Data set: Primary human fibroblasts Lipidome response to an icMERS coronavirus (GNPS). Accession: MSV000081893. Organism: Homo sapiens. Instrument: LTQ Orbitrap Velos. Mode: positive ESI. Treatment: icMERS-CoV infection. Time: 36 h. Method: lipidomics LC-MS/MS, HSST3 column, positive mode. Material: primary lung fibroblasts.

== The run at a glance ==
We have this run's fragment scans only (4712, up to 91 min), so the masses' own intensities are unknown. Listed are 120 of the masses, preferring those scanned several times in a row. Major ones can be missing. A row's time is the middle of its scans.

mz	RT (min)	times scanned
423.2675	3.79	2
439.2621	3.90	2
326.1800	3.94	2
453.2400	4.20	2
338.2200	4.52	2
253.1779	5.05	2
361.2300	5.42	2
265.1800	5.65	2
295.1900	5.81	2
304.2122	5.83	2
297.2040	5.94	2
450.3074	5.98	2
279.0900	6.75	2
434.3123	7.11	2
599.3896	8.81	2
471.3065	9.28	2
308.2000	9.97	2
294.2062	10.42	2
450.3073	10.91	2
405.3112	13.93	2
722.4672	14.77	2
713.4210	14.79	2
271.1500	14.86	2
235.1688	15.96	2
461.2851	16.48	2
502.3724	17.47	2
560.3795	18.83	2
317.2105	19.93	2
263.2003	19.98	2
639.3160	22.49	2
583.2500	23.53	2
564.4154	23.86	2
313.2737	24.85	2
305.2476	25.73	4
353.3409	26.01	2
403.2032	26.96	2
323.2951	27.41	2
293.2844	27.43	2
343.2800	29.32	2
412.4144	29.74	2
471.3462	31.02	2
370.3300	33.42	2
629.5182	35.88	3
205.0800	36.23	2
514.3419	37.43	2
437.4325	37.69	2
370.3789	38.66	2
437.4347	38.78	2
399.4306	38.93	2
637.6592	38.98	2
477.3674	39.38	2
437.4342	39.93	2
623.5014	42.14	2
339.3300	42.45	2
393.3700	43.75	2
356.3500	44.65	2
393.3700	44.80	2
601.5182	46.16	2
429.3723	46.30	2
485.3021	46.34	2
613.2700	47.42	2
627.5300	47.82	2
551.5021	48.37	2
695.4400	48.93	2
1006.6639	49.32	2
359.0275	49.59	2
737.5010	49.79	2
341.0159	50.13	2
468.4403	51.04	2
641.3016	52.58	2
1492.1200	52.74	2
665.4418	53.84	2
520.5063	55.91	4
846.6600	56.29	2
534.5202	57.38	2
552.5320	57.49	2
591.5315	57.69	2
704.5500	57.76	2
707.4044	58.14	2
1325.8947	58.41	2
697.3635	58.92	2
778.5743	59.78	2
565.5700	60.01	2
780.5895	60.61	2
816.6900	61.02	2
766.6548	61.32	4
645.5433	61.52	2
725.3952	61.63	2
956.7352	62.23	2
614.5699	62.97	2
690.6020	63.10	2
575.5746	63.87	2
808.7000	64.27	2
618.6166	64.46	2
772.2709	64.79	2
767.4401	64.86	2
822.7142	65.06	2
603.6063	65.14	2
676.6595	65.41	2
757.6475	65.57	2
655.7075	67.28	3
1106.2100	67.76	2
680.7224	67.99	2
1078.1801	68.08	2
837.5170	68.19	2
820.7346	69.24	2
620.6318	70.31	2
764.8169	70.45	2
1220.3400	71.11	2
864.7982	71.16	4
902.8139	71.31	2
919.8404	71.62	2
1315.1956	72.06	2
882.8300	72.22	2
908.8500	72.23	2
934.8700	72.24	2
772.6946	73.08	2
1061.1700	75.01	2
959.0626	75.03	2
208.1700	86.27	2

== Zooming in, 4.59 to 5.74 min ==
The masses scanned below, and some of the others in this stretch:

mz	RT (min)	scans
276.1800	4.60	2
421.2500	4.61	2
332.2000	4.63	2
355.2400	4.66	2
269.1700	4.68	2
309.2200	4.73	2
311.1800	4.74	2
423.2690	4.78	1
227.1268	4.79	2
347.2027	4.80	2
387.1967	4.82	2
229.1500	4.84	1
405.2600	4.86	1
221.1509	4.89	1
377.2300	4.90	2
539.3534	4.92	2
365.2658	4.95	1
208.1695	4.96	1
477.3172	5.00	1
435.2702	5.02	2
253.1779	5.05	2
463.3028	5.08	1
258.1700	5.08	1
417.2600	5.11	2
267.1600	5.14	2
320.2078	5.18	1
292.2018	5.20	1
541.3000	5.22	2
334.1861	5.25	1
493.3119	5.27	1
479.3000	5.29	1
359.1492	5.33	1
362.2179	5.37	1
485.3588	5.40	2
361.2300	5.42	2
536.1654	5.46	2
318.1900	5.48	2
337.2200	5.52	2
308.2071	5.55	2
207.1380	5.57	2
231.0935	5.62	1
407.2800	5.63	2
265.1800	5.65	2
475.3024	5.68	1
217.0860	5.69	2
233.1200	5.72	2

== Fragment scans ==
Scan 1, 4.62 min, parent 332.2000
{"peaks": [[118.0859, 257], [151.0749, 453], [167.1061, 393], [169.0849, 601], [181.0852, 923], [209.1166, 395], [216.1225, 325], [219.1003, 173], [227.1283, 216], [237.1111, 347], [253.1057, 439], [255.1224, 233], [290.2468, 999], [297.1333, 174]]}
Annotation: By mass alone: 118.0859 C5H12NO2+. Formula: undetermined. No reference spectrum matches.

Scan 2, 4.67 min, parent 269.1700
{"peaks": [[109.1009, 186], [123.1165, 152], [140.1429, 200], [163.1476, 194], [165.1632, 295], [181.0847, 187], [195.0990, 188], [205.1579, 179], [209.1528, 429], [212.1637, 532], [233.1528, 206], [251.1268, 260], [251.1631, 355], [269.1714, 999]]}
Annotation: By mass alone: 165.1632 C12H21+, 163.1476 C12H19+, 140.1429 C9H18N+, 123.1165 C9H15+, 109.1009 C8H13+. Formula: undetermined. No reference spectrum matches.

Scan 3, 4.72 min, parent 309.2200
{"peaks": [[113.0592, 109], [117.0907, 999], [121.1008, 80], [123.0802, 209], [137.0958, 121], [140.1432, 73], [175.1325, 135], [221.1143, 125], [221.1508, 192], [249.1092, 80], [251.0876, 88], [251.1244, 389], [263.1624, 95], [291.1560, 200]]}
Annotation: By mass alone: 121.1008 C9H13+. Formula: undetermined. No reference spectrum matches.

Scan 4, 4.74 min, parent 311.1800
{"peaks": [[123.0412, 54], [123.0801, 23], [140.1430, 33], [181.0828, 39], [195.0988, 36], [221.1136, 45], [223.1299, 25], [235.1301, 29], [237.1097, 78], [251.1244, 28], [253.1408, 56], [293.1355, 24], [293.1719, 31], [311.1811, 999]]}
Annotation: By mass alone: 140.1430 C9H18N+. Formula: undetermined. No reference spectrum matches.

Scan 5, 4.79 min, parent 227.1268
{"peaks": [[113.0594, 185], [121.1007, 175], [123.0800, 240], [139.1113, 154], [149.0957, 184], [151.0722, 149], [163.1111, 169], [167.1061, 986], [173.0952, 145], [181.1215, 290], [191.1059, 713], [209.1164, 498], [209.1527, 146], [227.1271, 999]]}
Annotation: C12H19O4+; most likely C12H18O4 as [M+H]+. No structure assigned. Confidence 0.90.
Peak formulas, by exact mass: 227.1271: C12H19O4+ (precursor); 209.1164: C12H17O3+; 191.1059: C12H15O2+; 181.1215: C11H17O2+; 173.0952: C12H13O+; 167.1061: C10H15O2+; 163.1111: C11H15O+; 149.0957: C10H13O+; 139.1113: C9H15O+; 123.0800: C8H11O+; 121.1007: C9H13+; 113.0594: C6H9O2+

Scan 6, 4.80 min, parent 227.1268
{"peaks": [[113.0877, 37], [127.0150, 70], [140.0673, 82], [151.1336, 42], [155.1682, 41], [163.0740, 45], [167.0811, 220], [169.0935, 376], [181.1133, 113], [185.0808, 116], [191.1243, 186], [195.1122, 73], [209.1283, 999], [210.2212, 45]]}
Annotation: The ion is C12H19O4+. A better scan would help confirm this. Some main peaks are unassigned, so the spectrum may be mixed.

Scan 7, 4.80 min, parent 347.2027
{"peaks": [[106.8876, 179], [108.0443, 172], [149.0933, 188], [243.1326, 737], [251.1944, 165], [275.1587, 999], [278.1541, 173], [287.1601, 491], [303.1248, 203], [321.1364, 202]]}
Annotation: Formula: undetermined. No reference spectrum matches.

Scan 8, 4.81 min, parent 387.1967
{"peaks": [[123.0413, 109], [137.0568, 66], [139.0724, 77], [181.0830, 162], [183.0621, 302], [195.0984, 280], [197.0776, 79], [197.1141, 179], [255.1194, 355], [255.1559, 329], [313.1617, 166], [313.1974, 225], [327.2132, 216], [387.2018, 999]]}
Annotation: C17H32NaO8+; most likely C17H32O8 as [M+Na]+. No structure assigned. Confidence 0.83.
Peak formulas, by exact mass: 387.2018: C17H32NaO8+ (precursor); 313.1974: C15H30NaO5+; 255.1559: C12H24NaO4+; 255.1194: C11H20NaO5+; 197.1141: C9H18NaO3+; 197.0776: C8H14NaO4+; 195.0984: C9H16NaO3+; 183.0621: C7H12NaO4+; 181.0830: C8H14NaO3+; 139.0724: C6H12NaO2+; 137.0568: C6H10NaO2+; 123.0413: C5H8NaO2+

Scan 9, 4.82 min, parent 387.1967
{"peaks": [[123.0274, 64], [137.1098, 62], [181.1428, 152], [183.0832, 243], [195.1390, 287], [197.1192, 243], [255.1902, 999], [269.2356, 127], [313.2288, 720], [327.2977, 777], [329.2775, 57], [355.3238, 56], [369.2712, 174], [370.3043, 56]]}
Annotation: Best ion formula, uncertain: C17H32NaO8+. A better scan would help confirm this. Some main peaks are unassigned, so the spectrum may be mixed.

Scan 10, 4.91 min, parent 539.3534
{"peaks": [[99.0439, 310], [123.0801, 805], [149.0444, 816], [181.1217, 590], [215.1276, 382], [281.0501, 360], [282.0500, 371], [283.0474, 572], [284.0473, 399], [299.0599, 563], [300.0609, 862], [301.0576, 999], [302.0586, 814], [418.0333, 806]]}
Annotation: Formula: undetermined. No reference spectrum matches.

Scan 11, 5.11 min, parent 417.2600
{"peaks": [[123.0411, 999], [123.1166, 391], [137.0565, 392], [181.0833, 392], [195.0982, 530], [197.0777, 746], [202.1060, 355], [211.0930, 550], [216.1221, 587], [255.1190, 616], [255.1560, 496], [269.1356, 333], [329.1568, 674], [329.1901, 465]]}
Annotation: By mass alone: 123.1166 C9H15+. Formula: undetermined. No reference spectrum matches.

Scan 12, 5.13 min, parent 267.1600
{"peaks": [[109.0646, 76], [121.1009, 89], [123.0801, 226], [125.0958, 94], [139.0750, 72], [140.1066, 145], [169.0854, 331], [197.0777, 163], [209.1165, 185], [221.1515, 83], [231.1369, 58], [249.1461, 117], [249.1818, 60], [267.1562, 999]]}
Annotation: C15H23O4+; most likely C15H22O4 as [M+H]+. No structure assigned. Confidence 0.86.
Peak formulas, by exact mass: 267.1562: C15H23O4+ (precursor); 249.1461: C15H21O3+; 231.1369: C15H19O2+; 221.1515: C14H21O2+; 209.1165: C12H17O3+; 169.0854: C9H13O3+; 139.0750: C8H11O2+; 125.0958: C8H13O+; 123.0801: C8H11O+; 121.1009: C9H13+; 109.0646: C7H9O+

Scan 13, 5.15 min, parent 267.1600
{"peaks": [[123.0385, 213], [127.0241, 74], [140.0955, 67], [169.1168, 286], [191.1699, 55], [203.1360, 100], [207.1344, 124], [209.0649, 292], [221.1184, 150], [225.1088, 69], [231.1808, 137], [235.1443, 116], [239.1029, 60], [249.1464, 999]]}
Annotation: The ion is C15H23O4+. A better scan would help confirm this. Some main peaks are unassigned, so the spectrum may be mixed.

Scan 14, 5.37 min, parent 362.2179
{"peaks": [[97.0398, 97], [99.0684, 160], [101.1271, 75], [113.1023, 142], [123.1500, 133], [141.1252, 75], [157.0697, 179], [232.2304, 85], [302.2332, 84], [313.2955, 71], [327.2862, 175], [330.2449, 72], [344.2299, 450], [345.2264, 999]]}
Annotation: The ion is C17H32NO7+. A better scan would help confirm this. Some main peaks are unassigned, so the spectrum may be mixed.

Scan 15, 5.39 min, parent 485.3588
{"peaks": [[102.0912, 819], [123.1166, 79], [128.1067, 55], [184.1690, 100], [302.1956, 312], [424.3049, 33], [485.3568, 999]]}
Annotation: Likely CC1(C)CC(OC(=O)CCC(=O)OC2CC(C)(C)N(CCO)C(C)(C)C2)CC(C)(C)N1CCO (C26H48N2O6, [M+H]+). Confidence 0.71. Class: Piperidines.
Peak formulas, by exact mass: 485.3568: C26H49N2O6+ (precursor); 302.1956: C15H28NO5+ (piece *OC(=O)CCC(=O)OC1CC(C)(C)N(CCO)C(C)(C)C1); 184.1690: C11H22NO+ (piece *C1CC(C)(C)N(CCO)C(C)(C)C1); 128.1067: C7H14NO+; 123.1166: C9H15+; 102.0912: C5H12NO+
Candidates for C26H48N2O6 [M+H]+, with the chance of each: 0.71 CC1(C)CC(OC(=O)CCC(=O)OC2CC(C)(C)N(CCO)C(C)(C)C2)CC(C)(C)N1CCO; 0.04 CCON1C(C)(C)CC(OC(=O)CCC(=O)OC2CC(C)(C)N(OCC)C(C)(C)C2)CC1(C)C; 0.25 something else

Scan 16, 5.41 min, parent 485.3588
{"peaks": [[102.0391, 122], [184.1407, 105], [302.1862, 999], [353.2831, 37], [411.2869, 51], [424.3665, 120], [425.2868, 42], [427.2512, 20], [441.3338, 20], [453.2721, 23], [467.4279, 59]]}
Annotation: The ion is C26H49N2O6+. A better scan would help confirm this.

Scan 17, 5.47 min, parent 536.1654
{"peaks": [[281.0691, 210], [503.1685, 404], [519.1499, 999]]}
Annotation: Reads as siloxane background ion. A better scan would help confirm this. Confidence 0.93.

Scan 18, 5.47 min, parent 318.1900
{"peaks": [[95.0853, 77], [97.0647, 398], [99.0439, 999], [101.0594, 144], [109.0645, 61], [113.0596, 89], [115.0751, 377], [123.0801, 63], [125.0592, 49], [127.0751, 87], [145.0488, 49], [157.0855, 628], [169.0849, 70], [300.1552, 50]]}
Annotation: C15H28NO6+; most likely C15H24O6 as [M+NH4]+. No structure assigned. Confidence 0.93.
Peak formulas, by exact mass: 169.0849: C9H13O3+; 157.0855: C8H13O3+; 145.0488: C6H9O4+; 127.0751: C7H11O2+; 125.0592: C7H9O2+; 123.0801: C8H11O+; 115.0751: C6H11O2+; 113.0596: C6H9O2+; 109.0645: C7H9O+; 101.0594: C5H9O2+; 99.0439: C5H7O2+; 97.0647: C6H9O+; 95.0853: C7H11+

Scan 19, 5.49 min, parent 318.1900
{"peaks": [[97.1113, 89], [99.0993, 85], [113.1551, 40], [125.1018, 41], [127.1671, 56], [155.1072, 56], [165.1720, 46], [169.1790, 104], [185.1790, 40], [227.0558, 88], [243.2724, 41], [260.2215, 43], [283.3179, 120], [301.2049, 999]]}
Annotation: The ion is C15H28NO6+. A better scan would help confirm this. Some main peaks are unassigned, so the spectrum may be mixed.

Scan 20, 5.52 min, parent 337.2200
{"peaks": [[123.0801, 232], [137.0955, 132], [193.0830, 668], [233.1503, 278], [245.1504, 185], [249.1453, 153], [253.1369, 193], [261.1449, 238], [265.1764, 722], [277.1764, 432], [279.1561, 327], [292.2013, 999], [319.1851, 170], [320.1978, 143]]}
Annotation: Formula: undetermined. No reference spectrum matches.

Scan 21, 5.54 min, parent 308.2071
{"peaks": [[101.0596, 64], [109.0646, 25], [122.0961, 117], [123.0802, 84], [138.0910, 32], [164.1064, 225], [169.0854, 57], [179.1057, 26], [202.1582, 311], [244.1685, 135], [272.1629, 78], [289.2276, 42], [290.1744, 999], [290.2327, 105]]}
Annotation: By mass alone: 122.0961 C8H12N+. Formula: undetermined. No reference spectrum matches.

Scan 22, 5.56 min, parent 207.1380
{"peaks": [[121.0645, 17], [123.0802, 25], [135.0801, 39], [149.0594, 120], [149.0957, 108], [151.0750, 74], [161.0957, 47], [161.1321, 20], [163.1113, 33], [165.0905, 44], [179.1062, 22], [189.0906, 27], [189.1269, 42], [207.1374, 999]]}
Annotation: C13H19O2+; most likely C13H18O2 as [M+H]+. No structure assigned. Confidence 0.75.
Peak formulas, by exact mass: 207.1374: C13H19O2+ (precursor); 189.1269: C13H17O+; 179.1062: C11H15O2+; 165.0905: C10H13O2+; 163.1113: C11H15O+; 161.1321: C12H17+; 161.0957: C11H13O+; 151.0750: C9H11O2+; 149.0957: C10H13O+; 149.0594: C9H9O2+; 135.0801: C9H11O+; 123.0802: C8H11O+; 121.0645: C8H9O+

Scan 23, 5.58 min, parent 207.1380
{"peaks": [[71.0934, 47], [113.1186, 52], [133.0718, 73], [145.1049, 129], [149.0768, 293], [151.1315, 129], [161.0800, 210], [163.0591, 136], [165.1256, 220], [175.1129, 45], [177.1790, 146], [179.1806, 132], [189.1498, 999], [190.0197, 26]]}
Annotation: The ion is C13H19O2+. A better scan would help confirm this. Some main peaks are unassigned, so the spectrum may be mixed.

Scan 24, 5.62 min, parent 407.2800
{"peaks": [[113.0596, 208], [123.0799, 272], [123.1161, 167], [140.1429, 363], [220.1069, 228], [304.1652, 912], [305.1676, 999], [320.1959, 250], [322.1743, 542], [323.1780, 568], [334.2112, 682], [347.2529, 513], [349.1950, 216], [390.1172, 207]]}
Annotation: By mass alone: 140.1429 C9H18N+. Formula: undetermined. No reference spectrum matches.

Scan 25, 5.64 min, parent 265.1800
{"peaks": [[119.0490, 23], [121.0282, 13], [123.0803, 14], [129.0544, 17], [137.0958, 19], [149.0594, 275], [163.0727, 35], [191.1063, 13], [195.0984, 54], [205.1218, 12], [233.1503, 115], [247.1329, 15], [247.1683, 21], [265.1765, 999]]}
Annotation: Best ion formula, uncertain: C16H25O3+. Confidence 0.81.
Peak formulas, by exact mass: 265.1765: C16H25O3+ (precursor); 247.1683: C16H23O2+; 205.1218: C13H17O2+; 191.1063: C12H15O2+; 149.0594: C9H9O2+; 137.0958: C9H13O+; 129.0544: C6H9O3+; 123.0803: C8H11O+; 121.0282: C7H5O2+; 119.0490: C8H7O+

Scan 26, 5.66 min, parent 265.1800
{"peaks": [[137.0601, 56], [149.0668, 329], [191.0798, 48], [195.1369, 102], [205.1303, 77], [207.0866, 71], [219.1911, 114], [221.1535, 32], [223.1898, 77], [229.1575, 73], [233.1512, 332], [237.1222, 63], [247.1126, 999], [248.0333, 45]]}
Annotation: Best ion formula, uncertain: C16H25O3+. A better scan would help confirm this. Some main peaks are unassigned, so the spectrum may be mixed.

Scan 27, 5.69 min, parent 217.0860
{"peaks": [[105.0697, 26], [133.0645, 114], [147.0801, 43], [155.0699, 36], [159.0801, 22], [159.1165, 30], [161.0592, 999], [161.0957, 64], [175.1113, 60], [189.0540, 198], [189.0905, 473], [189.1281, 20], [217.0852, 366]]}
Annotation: The ion is C13H13O3+. Confidence 1.00.
Peak formulas, by exact mass: 217.0852: C13H13O3+ (precursor); 189.0905: C12H13O2+; 189.0540: C11H9O3+; 161.0957: C11H13O+; 161.0592: C10H9O2+; 147.0801: C10H11O+; 133.0645: C9H9O+

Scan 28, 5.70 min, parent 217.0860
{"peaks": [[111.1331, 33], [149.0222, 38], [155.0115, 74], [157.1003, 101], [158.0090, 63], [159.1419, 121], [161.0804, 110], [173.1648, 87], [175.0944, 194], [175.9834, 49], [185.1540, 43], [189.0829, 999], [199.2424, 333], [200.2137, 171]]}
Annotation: The ion is C13H13O3+. A better scan would help confirm this. Some main peaks are unassigned, so the spectrum may be mixed.

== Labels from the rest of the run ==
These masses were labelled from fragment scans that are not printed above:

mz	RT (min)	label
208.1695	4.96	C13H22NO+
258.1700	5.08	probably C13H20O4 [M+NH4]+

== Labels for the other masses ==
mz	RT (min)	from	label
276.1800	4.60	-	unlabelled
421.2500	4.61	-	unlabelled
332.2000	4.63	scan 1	unlabelled
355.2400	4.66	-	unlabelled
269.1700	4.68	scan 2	unlabelled
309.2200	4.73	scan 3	unlabelled
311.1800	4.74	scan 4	unlabelled
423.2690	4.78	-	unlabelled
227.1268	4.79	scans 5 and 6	probably C12H18O4 [M+H]+
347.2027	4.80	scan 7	unlabelled
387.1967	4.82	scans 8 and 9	probably C17H32O8 [M+Na]+
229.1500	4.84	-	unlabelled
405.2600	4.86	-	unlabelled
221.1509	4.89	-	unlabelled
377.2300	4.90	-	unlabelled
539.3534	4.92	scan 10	unlabelled
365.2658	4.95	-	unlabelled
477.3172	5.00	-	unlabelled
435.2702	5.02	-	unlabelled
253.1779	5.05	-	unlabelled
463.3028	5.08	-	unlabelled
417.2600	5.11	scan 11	unlabelled
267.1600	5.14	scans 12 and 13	probably C15H22O4 [M+H]+
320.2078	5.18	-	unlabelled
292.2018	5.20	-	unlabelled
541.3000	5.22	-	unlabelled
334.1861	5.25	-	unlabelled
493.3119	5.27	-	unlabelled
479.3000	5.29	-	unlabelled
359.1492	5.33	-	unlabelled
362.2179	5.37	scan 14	probably C17H32NO7+ (the spectrum may be mixed)
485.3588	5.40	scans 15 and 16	likely CC1(C)CC(OC(=O)CCC(=O)OC2CC(C)(C)N(CCO)C(C)(C)C2)CC(C)(C)N1CCO, C26H48N2O6 [M+H]+, usually a lab contaminant
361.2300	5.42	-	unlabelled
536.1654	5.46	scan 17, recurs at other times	probably a siloxane background ion (perhaps background, or a peak's tail)
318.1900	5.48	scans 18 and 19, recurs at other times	probably C15H24O6 [M+NH4]+ (perhaps background, or a peak's tail)
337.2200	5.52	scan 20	unlabelled
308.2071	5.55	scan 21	unlabelled
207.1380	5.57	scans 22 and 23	probably C13H18O2 [M+H]+
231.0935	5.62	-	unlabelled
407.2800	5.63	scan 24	unlabelled
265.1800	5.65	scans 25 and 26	tentatively C16H25O3+
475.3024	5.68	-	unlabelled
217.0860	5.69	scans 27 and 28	C13H13O3+
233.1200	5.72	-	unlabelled